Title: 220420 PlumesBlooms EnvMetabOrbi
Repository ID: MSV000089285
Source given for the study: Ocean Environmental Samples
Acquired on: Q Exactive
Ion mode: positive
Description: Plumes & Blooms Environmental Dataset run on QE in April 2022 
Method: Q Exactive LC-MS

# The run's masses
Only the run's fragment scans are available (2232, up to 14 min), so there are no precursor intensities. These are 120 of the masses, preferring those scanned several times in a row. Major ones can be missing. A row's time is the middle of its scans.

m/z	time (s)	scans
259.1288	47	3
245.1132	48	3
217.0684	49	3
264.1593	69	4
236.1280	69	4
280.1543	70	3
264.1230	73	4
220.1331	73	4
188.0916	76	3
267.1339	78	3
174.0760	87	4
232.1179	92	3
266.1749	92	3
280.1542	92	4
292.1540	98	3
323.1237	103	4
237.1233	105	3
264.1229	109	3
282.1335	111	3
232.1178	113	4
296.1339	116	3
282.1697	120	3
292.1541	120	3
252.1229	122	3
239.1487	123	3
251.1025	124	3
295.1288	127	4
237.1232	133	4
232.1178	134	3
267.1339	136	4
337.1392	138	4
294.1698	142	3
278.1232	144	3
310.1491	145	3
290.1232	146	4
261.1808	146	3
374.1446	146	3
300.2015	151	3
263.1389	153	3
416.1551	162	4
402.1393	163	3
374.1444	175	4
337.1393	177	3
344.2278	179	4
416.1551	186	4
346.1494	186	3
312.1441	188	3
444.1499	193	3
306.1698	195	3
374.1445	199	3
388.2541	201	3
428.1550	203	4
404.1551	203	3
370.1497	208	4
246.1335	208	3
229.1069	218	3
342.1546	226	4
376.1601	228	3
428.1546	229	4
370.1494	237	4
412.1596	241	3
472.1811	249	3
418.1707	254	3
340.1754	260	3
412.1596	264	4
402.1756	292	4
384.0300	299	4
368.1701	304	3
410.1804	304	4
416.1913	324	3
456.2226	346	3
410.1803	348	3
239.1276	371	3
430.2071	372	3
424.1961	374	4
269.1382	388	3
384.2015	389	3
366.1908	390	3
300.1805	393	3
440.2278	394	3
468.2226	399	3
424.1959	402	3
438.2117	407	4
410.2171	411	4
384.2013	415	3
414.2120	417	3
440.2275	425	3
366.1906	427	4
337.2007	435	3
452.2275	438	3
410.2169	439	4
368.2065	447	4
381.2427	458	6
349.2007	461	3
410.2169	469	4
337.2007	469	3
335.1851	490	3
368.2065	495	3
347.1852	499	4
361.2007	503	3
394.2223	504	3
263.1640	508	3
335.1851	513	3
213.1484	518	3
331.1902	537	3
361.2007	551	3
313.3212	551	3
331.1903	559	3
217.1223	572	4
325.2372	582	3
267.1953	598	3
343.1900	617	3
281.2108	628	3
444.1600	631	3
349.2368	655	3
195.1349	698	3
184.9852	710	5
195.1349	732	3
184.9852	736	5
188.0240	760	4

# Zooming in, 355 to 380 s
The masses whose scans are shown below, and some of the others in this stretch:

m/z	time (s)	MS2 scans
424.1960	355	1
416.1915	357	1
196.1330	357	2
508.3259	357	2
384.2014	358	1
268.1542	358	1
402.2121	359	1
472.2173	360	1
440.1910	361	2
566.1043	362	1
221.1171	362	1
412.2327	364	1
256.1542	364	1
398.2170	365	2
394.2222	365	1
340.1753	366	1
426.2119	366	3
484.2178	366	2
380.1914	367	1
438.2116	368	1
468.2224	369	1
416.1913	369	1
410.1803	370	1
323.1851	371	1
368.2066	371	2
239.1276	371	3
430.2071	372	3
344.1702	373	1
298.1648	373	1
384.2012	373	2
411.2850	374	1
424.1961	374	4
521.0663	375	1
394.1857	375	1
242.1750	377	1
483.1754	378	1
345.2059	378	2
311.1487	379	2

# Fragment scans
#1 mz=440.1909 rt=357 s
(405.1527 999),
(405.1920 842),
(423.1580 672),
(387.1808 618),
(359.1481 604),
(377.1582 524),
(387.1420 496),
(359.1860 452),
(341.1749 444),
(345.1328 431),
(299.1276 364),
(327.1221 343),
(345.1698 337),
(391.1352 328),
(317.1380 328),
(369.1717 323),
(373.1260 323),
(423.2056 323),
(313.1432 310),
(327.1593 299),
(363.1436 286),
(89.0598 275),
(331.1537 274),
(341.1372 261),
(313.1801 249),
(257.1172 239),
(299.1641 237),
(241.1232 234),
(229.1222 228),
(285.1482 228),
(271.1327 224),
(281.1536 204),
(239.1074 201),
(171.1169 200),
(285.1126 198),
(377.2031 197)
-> Likely formula C21H26O9 ([M+NH4]+, ion C21H30NO9+). Confidence 0.95.
Annotated peaks: 363.1436: C19H23O7+ | 359.1481: C20H23O6+ | 345.1698: C20H25O5+ | 345.1328: C19H21O6+ | 341.1372: C20H21O5+ | 331.1537: C19H23O5+ | 327.1593: C20H23O4+ | 327.1221: C19H19O5+ | 317.1380: C18H21O5+ | 313.1801: C20H25O3+ | 313.1432: C19H21O4+ | 299.1641: C19H23O3+ | 299.1276: C18H19O4+ | 285.1482: C18H21O3+ | 281.1536: C19H21O2+ | 271.1327: C17H19O3+ | 257.1172: C16H17O3+ | 241.1232: C16H17O2+ | 239.1074: C16H15O2+ | 229.1222: C15H17O2+ | 171.1169: C13H15+ | 89.0598: C4H9O2+

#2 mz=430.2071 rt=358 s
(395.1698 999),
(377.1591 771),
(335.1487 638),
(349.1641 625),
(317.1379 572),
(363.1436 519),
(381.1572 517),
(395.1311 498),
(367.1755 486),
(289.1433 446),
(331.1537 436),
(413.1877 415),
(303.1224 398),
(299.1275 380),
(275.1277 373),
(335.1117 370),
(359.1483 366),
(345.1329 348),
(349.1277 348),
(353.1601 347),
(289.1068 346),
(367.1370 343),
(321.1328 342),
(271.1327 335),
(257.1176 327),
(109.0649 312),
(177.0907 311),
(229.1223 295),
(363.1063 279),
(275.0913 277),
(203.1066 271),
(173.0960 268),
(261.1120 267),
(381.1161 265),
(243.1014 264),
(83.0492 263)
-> Likely formula C20H28O9 ([M+NH4]+, ion C20H32NO9+). Confidence 0.97.
Annotated peaks: 395.1698: C20H27O8+ | 377.1591: C20H25O7+ | 367.1755: C19H27O7+ | 363.1436: C19H23O7+ | 359.1483: C20H23O6+ | 353.1601: C18H25O7+ | 349.1641: C19H25O6+ | 349.1277: C18H21O7+ | 345.1329: C19H21O6+ | 335.1487: C18H23O6+ | 335.1117: C17H19O7+ | 331.1537: C19H23O5+ | 321.1328: C17H21O6+ | 317.1379: C18H21O5+ | 303.1224: C17H19O5+ | 299.1275: C18H19O4+ | 289.1433: C17H21O4+ | 271.1327: C17H19O3+ | 229.1223: C15H17O2+ | 203.1066: C13H15O2+ | 177.0907: C11H13O2+ | 173.0960: C12H13O+ | 109.0649: C7H9O+ | 83.0492: C5H7O+

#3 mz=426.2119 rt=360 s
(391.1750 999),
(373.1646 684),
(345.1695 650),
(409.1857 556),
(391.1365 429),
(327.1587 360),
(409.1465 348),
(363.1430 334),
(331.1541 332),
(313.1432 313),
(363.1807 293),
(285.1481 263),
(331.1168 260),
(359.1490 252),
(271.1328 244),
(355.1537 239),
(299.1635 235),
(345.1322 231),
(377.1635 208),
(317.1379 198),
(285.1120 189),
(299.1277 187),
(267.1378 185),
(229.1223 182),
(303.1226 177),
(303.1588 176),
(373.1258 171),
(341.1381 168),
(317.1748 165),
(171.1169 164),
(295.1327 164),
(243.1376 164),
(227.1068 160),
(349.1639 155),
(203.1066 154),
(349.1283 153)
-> Likely formula C21H28O8 ([M+NH4]+, ion C21H32NO8+). Confidence 0.96.
Annotated peaks: 409.1857: C21H29O8+ | 391.1750: C21H27O7+ | 373.1646: C21H25O6+ | 363.1807: C20H27O6+ | 363.1430: C19H23O7+ | 359.1490: C20H23O6+ | 355.1537: C21H23O5+ | 349.1639: C19H25O6+ | 349.1283: C18H21O7+ | 345.1695: C20H25O5+ | 345.1322: C19H21O6+ | 341.1381: C20H21O5+ | 331.1541: C19H23O5+ | 331.1168: C18H19O6+ | 327.1587: C20H23O4+ | 317.1748: C19H25O4+ | 317.1379: C18H21O5+ | 313.1432: C19H21O4+ | 303.1588: C18H23O4+ | 299.1635: C19H23O3+ | 299.1277: C18H19O4+ | 295.1327: C19H19O3+ | 285.1481: C18H21O3+ | 267.1378: C18H19O2+ | 243.1376: C16H19O2+ | 229.1223: C15H17O2+ | 227.1068: C15H15O2+ | 203.1066: C13H15O2+ | 171.1169: C13H15+

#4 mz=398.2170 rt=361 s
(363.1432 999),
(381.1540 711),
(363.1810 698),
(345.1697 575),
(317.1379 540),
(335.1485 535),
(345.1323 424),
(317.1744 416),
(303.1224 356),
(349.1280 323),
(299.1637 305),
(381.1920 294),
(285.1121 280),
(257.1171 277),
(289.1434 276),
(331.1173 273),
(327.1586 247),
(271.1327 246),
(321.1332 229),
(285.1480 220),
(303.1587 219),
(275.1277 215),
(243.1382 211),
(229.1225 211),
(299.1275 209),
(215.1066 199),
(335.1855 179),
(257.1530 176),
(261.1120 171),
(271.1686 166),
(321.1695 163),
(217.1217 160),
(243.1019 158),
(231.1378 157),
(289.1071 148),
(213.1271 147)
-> Likely formula C20H28O7 ([M+NH4]+, ion C20H32NO7+). Confidence 0.99.
Annotated peaks: 381.1920: C20H29O7+ | 363.1810: C20H27O6+ | 345.1697: C20H25O5+ | 335.1855: C19H27O5+ | 335.1485: C18H23O6+ | 327.1586: C20H23O4+ | 321.1695: C18H25O5+ | 321.1332: C17H21O6+ | 317.1744: C19H25O4+ | 317.1379: C18H21O5+ | 303.1587: C18H23O4+ | 303.1224: C17H19O5+ | 299.1637: C19H23O3+ | 299.1275: C18H19O4+ | 289.1434: C17H21O4+ | 285.1480: C18H21O3+ | 285.1121: C17H17O4+ | 271.1686: C18H23O2+ | 271.1327: C17H19O3+ | 257.1530: C17H21O2+ | 231.1378: C15H19O2+ | 217.1217: C14H17O2+ | 215.1066: C14H15O2+ | 213.1271: C15H17O+

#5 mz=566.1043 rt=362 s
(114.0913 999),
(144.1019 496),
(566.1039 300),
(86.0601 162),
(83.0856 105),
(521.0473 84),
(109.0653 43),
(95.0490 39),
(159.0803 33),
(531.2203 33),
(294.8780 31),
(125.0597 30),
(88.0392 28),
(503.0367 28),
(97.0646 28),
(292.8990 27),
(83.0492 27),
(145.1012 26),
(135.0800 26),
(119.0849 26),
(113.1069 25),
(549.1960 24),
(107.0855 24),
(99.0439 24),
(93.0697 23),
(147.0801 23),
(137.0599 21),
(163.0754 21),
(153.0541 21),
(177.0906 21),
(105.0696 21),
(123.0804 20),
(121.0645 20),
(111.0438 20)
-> Fragments with one fitting formula: 144.1019 C7H14NO2+, 114.0913 C6H12NO+, 86.0601 C4H8NO+, 83.0856 C6H11+.

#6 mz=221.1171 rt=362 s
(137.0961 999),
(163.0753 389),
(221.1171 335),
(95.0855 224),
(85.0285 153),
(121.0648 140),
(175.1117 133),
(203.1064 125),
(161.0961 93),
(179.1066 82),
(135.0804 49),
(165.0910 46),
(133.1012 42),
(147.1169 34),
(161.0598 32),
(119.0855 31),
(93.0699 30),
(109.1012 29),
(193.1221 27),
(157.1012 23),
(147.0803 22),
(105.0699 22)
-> The ion is C13H17O3+. Confidence 1.00.
Annotated peaks: 221.1171: C13H17O3+ precursor | 203.1064: C13H15O2+ | 179.1066: C11H15O2+ | 175.1117: C12H15O+ | 165.0910: C10H13O2+ | 163.0753: C10H11O2+ | 161.0961: C11H13O+ | 137.0961: C9H13O+ | 135.0804: C9H11O+ | 133.1012: C10H13+ | 121.0648: C8H9O+ | 95.0855: C7H11+ | 85.0285: C4H5O2+

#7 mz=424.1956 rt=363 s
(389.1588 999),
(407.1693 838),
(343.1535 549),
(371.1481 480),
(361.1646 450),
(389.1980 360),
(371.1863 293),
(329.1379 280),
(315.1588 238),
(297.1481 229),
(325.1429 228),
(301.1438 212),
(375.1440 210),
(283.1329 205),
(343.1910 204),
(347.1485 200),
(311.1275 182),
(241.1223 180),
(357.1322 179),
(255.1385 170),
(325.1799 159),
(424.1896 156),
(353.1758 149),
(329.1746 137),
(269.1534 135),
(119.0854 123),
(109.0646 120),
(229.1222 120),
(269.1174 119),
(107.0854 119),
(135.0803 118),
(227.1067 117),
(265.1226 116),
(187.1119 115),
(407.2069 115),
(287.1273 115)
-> Likely formula C21H26O8 ([M+NH4]+, ion C21H30NO8+). Confidence 0.95.
Annotated peaks: 407.1693: C21H27O8+ | 389.1588: C21H25O7+ | 375.1440: C20H23O7+ | 371.1481: C21H23O6+ | 361.1646: C20H25O6+ | 357.1322: C20H21O6+ | 347.1485: C19H23O6+ | 343.1535: C20H23O5+ | 329.1746: C20H25O4+ | 329.1379: C19H21O5+ | 325.1429: C20H21O4+ | 315.1588: C19H23O4+ | 311.1275: C19H19O4+ | 301.1438: C18H21O4+ | 297.1481: C19H21O3+ | 287.1273: C17H19O4+ | 283.1329: C18H19O3+ | 269.1534: C18H21O2+ | 265.1226: C18H17O2+ | 255.1385: C17H19O2+ | 241.1223: C16H17O2+ | 229.1222: C15H17O2+ | 227.1067: C15H15O2+ | 187.1119: C13H15O+ | 135.0803: C9H11O+ | 119.0854: C9H11+ | 109.0646: C7H9O+ | 107.0854: C8H11+

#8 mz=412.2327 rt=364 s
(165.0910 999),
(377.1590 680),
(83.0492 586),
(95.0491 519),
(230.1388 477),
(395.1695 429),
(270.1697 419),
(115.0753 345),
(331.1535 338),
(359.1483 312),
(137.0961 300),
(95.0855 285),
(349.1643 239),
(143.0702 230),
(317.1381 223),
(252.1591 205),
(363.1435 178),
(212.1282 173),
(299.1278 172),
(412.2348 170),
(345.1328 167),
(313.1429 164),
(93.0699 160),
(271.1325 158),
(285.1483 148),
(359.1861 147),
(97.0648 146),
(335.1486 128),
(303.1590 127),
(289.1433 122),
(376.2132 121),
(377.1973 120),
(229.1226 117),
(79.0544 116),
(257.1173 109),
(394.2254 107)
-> Best ion formula, uncertain: C21H34NO7+. Confidence 0.75.
Annotated peaks: 412.2348: C21H34NO7+ precursor | 359.1861: C21H27O5+ | 349.1643: C19H25O6+ | 335.1486: C18H23O6+ | 331.1535: C19H23O5+ | 317.1381: C18H21O5+ | 313.1429: C19H21O4+ | 303.1590: C18H23O4+ | 299.1278: C18H19O4+ | 285.1483: C18H21O3+ | 270.1697: C14H24NO4+ | 252.1591: C14H22NO3+ | 230.1388: C11H20NO4+ | 212.1282: C11H18NO3+ | 165.0910: C10H13O2+ | 143.0702: C7H11O3+ | 137.0961: C9H13O+ | 115.0753: C6H11O2+ | 97.0648: C6H9O+ | 95.0855: C7H11+ | 95.0491: C6H7O+ | 93.0699: C7H9+ | 83.0492: C5H7O+ | 79.0544: C6H7+

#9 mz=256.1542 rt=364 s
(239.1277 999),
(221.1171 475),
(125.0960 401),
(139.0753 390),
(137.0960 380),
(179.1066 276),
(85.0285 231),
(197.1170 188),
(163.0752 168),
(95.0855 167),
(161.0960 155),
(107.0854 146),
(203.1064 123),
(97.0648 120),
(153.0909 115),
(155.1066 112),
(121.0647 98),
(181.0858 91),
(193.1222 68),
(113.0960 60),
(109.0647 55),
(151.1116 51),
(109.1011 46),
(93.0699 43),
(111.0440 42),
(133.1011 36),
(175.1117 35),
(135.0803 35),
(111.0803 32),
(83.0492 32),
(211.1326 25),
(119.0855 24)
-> The ion is C13H22NO4+. Confidence 1.00.
Annotated peaks: 239.1277: C13H19O4+ | 221.1171: C13H17O3+ | 203.1064: C13H15O2+ | 197.1170: C11H17O3+ | 193.1222: C12H17O2+ | 181.0858: C10H13O3+ | 179.1066: C11H15O2+ | 163.0752: C10H11O2+ | 161.0960: C11H13O+ | 155.1066: C9H15O2+ | 153.0909: C9H13O2+ | 151.1116: C10H15O+ | 139.0753: C8H11O2+ | 137.0960: C9H13O+ | 125.0960: C8H13O+ | 121.0647: C8H9O+ | 113.0960: C7H13O+ | 111.0440: C6H7O2+ | 109.1011: C8H13+ | 109.0647: C7H9O+ | 107.0854: C8H11+ | 97.0648: C6H9O+ | 95.0855: C7H11+ | 93.0699: C7H9+ | 85.0285: C4H5O2+

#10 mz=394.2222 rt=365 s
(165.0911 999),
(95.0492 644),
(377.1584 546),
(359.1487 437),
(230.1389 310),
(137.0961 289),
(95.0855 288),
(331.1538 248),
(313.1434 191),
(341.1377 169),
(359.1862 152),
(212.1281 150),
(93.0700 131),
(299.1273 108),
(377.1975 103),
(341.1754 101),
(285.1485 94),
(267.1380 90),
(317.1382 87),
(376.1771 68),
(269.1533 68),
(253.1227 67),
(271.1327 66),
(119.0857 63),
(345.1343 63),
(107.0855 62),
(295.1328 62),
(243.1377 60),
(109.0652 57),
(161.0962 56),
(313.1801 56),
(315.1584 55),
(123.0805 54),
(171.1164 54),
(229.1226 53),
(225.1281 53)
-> The ion is C21H32NO6+. Confidence 0.96.
Annotated peaks: 359.1862: C21H27O5+ | 341.1754: C21H25O4+ | 331.1538: C19H23O5+ | 317.1382: C18H21O5+ | 315.1584: C19H23O4+ | 313.1801: C20H25O3+ | 313.1434: C19H21O4+ | 299.1273: C18H19O4+ | 295.1328: C19H19O3+ | 285.1485: C18H21O3+ | 269.1533: C18H21O2+ | 267.1380: C18H19O2+ | 243.1377: C16H19O2+ | 230.1389: C11H20NO4+ | 229.1226: C15H17O2+ | 212.1281: C11H18NO3+ | 171.1164: C13H15+ | 165.0911: C10H13O2+ | 161.0962: C11H13O+ | 137.0961: C9H13O+ | 123.0805: C8H11O+ | 119.0857: C9H11+ | 109.0652: C7H9O+ | 107.0855: C8H11+ | 95.0855: C7H11+ | 95.0492: C6H7O+ | 93.0700: C7H9+

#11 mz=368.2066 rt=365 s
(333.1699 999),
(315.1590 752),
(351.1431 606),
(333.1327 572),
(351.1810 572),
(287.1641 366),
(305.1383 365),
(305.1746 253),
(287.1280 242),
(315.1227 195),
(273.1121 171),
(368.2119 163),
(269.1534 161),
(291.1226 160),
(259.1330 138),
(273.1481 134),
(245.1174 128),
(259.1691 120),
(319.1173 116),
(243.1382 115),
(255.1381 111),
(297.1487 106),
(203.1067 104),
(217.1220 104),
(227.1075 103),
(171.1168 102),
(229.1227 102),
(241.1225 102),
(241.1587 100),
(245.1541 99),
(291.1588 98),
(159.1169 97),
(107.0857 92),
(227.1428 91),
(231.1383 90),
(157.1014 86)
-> Likely formula C19H26O6 ([M+NH4]+, ion C19H30NO6+). Confidence 0.98.
Annotated peaks: 351.1810: C19H27O6+ | 333.1699: C19H25O5+ | 315.1590: C19H23O4+ | 305.1746: C18H25O4+ | 305.1383: C17H21O5+ | 297.1487: C19H21O3+ | 291.1588: C17H23O4+ | 291.1226: C16H19O5+ | 287.1641: C18H23O3+ | 287.1280: C17H19O4+ | 273.1481: C17H21O3+ | 273.1121: C16H17O4+ | 269.1534: C18H21O2+ | 259.1691: C17H23O2+ | 259.1330: C16H19O3+ | 255.1381: C17H19O2+ | 245.1541: C16H21O2+ | 243.1382: C16H19O2+ | 241.1587: C17H21O+ | 241.1225: C16H17O2+ | 231.1383: C15H19O2+ | 227.1428: C16H19O+ | 217.1220: C14H17O2+ | 203.1067: C13H15O2+ | 171.1168: C13H15+ | 159.1169: C12H15+ | 157.1014: C12H13+ | 107.0857: C8H11+

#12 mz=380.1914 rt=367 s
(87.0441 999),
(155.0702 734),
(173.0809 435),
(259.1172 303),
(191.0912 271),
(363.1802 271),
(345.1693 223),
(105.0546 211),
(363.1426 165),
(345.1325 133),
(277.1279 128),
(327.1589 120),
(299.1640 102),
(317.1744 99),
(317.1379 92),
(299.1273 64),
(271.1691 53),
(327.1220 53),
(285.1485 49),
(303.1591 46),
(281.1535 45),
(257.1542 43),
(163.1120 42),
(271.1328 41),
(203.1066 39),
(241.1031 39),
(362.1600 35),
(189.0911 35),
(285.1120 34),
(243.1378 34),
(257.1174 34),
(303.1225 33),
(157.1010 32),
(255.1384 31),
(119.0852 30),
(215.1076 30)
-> [M+NH4]+ of C16H26O9; best candidate, uncertain: CC(O)CC(=O)OC(C)CC(=O)OC(C)CC(=O)OC(C)CC(=O)O. Confidence 0.69.
Annotated peaks: 277.1279: C12H21O7+ | 259.1172: C12H19O6+ | 191.0912: C8H15O5+ | 173.0809: C8H13O4+ | 163.1120: C11H15O+ | 155.0702: C8H11O3+ | 105.0546: C4H9O3+ | 87.0441: C4H7O2+
Candidates for C16H26O9 [M+NH4]+, with the chance of each: CC(O)CC(=O)OC(C)CC(=O)OC(C)CC(=O)OC(C)CC(=O)O (0.69) | not listed (0.31)

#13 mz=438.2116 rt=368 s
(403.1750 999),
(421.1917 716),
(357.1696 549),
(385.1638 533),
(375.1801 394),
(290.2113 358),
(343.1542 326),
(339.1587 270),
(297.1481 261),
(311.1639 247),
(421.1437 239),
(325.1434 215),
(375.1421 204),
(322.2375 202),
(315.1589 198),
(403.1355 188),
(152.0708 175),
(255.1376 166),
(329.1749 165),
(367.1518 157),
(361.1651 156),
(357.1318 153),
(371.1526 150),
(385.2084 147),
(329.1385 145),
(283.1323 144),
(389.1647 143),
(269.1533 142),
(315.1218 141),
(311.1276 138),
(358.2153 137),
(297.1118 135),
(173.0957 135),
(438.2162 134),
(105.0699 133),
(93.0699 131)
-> The ion is C22H32NO8+. Confidence 0.99.
Annotated peaks: 438.2162: C22H32NO8+ precursor | 403.1750: C22H27O7+ | 385.2084: C19H31NO7+• | 385.1638: C22H25O6+ | 375.1801: C21H27O6+ | 361.1651: C20H25O6+ | 357.1696: C21H25O5+ | 343.1542: C20H23O5+ | 339.1587: C21H23O4+ | 329.1749: C20H25O4+ | 329.1385: C19H21O5+ | 325.1434: C20H21O4+ | 322.2375: C19H32NO3+ | 315.1589: C19H23O4+ | 311.1639: C20H23O3+ | 311.1276: C19H19O4+ | 297.1481: C19H21O3+ | 290.2113: C18H28NO2+ | 269.1533: C18H21O2+ | 255.1376: C17H19O2+ | 173.0957: C12H13O+ | 152.0708: C8H10NO2+ | 105.0699: C8H9+ | 93.0699: C7H9+

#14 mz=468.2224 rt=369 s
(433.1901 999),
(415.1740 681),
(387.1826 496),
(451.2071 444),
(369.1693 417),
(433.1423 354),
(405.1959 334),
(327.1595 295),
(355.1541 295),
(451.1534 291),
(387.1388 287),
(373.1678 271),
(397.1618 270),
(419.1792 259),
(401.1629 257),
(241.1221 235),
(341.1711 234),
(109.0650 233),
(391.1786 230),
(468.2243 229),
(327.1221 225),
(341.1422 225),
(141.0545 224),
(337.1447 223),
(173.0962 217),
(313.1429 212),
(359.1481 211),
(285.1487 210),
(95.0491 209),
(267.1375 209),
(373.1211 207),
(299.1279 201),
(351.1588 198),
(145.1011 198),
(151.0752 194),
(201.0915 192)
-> Likely formula C23H30O9 ([M+NH4]+, ion C23H34NO9+).

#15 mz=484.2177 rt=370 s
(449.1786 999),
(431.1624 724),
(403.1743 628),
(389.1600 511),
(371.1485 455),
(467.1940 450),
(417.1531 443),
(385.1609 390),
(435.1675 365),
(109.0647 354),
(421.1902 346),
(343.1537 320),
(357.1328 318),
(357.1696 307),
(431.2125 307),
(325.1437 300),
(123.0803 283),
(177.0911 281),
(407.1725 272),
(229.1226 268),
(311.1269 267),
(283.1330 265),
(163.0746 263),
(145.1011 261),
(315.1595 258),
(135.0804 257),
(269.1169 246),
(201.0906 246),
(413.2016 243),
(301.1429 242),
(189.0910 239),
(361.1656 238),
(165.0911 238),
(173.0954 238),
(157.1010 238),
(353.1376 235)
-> Likely formula C23H30O10 ([M+NH4]+, ion C23H34NO10+). Confidence 0.93.
Annotated peaks: 417.1531: C22H25O8+ | 403.1743: C22H27O7+ | 389.1600: C21H25O7+ | 371.1485: C21H23O6+ | 361.1656: C20H25O6+ | 357.1696: C21H25O5+ | 357.1328: C20H21O6+ | 353.1376: C21H21O5+ | 343.1537: C20H23O5+ | 325.1437: C20H21O4+ | 315.1595: C19H23O4+ | 301.1429: C18H21O4+ | 229.1226: C15H17O2+ | 201.0906: C13H13O2+ | 189.0910: C12H13O2+ | 177.0911: C11H13O2+ | 173.0954: C12H13O+ | 165.0911: C10H13O2+ | 163.0746: C10H11O2+ | 157.1010: C12H13+ | 145.1011: C11H13+ | 135.0804: C9H11O+ | 123.0803: C8H11O+ | 109.0647: C7H9O+

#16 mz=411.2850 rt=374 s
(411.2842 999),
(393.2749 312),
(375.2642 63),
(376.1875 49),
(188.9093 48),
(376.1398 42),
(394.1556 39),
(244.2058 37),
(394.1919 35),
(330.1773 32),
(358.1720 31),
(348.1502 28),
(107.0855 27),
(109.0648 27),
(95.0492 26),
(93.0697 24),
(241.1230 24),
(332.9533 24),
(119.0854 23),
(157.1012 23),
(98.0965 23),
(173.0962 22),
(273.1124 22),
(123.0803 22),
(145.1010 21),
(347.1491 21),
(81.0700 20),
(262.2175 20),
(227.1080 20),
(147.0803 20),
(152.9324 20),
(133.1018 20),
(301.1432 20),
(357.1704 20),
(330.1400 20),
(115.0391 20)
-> Likely formula C22H38N2O5 ([M+H]+, ion C22H39N2O5+). Confidence 0.83.
Annotated peaks: 411.2842: C22H39N2O5+ precursor | 393.2749: C22H37N2O4+ | 375.2642: C22H35N2O3+ | 262.2175: C17H28NO+ | 244.2058: C17H26N+ | 173.0962: C12H13O+ | 157.1012: C12H13+ | 147.0803: C10H11O+ | 145.1010: C11H13+ | 133.1018: C10H13+ | 123.0803: C8H11O+ | 119.0854: C9H11+ | 115.0391: C5H7O3+ | 109.0648: C7H9O+ | 107.0855: C8H11+ | 98.0965: C6H12N+ | 95.0492: C6H7O+ | 93.0697: C7H9+ | 81.0700: C6H9+

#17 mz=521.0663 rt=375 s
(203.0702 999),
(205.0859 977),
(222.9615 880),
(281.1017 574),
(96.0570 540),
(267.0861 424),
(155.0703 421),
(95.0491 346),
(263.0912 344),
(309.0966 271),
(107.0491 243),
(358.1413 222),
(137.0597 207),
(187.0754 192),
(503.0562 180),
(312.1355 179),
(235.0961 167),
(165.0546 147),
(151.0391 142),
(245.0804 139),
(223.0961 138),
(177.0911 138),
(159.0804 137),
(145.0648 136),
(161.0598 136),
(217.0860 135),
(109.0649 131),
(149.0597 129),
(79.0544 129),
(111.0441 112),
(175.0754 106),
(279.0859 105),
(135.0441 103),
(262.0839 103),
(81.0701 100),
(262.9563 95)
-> Losses from the precursor: H2O to 503.0562. Fragments with one fitting formula: 155.0703 C8H11O3+, 137.0597 C8H9O2+, 111.0441 C6H7O2+, 109.0649 C7H9O+, 107.0491 C7H7O+, 95.0491 C6H7O+, 81.0701 C6H9+, 79.0544 C6H7+.

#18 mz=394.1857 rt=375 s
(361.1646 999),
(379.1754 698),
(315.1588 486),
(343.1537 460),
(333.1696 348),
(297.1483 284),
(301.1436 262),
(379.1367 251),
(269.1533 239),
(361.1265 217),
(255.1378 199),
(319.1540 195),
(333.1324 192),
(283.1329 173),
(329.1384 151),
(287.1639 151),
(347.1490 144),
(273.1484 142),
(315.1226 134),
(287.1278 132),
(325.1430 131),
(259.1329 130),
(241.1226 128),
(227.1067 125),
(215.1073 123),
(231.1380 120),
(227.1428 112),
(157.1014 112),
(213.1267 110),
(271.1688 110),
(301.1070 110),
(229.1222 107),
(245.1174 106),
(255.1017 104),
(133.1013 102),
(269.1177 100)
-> Best ion formula, uncertain: C20H28NO7+. Confidence 0.80.
Annotated peaks: 347.1490: C19H23O6+ | 333.1696: C19H25O5+ | 333.1324: C18H21O6+ | 329.1384: C19H21O5+ | 319.1540: C18H23O5+ | 315.1588: C19H23O4+ | 315.1226: C18H19O5+ | 301.1436: C18H21O4+ | 301.1070: C17H17O5+ | 297.1483: C19H21O3+ | 287.1639: C18H23O3+ | 287.1278: C17H19O4+ | 283.1329: C18H19O3+ | 273.1484: C17H21O3+ | 271.1688: C18H23O2+ | 269.1533: C18H21O2+ | 269.1177: C17H17O3+ | 259.1329: C16H19O3+ | 255.1378: C17H19O2+ | 245.1174: C15H17O3+ | 241.1226: C16H17O2+ | 231.1380: C15H19O2+ | 229.1222: C15H17O2+ | 227.1428: C16H19O+ | 227.1067: C15H15O2+ | 215.1073: C14H15O2+ | 213.1267: C15H17O+ | 157.1014: C12H13+ | 133.1013: C10H13+

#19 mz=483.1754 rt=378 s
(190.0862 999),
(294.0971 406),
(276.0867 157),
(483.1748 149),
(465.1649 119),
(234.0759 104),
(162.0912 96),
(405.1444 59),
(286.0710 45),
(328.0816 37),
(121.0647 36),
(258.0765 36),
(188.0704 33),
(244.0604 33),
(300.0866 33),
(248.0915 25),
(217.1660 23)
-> Likely formula C25H26N2O8 ([M+H]+, ion C25H27N2O8+). Confidence 0.94.
Annotated peaks: 483.1748: C25H27N2O8+ precursor | 465.1649: C25H25N2O7+ | 405.1444: C23H21N2O5+ | 294.0971: C14H16NO6+ | 286.0710: C15H12NO5+ | 276.0867: C14H14NO5+ | 234.0759: C12H12NO4+ | 190.0862: C11H12NO2+ | 162.0912: C10H12NO+

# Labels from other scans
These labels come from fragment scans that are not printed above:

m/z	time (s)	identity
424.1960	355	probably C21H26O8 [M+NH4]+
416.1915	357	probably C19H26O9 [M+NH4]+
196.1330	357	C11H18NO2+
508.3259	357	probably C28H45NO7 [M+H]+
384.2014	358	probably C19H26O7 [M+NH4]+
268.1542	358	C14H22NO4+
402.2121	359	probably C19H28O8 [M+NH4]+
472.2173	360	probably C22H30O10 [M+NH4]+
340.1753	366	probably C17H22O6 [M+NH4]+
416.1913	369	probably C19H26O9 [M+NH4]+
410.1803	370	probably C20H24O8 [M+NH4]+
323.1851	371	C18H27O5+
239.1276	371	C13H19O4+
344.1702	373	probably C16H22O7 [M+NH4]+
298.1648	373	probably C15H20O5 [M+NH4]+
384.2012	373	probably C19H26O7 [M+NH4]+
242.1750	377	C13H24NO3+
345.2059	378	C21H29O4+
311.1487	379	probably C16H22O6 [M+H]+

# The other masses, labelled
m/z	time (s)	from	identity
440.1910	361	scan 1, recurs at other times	probably C21H26O9 [M+NH4]+ (perhaps background, or a peak's tail)
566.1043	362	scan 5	not assigned
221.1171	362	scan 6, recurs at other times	C13H17O3+ (perhaps background, or a peak's tail)
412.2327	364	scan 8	tentatively C21H34NO7+
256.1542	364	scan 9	C13H22NO4+
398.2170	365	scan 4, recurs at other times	probably C20H28O7 [M+NH4]+ (perhaps background, or a peak's tail)
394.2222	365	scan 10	C21H32NO6+
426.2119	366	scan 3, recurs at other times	probably C21H28O8 [M+NH4]+ (perhaps background, or a peak's tail)
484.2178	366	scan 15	probably C23H30O10 [M+NH4]+
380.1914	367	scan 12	tentatively CC(O)CC(=O)OC(C)CC(=O)OC(C)CC(=O)OC(C)CC(=O)O, C16H26O9 [M+NH4]+
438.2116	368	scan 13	C22H32NO8+
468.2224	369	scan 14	probably C23H30O9 [M+NH4]+
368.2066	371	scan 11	probably C19H26O6 [M+NH4]+
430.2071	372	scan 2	probably C20H28O9 [M+NH4]+
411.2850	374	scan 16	probably C22H38N2O5 [M+H]+
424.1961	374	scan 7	probably C21H26O8 [M+NH4]+
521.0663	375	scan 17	not assigned
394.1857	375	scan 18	tentatively C20H28NO7+
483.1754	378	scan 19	probably C25H26N2O8 [M+H]+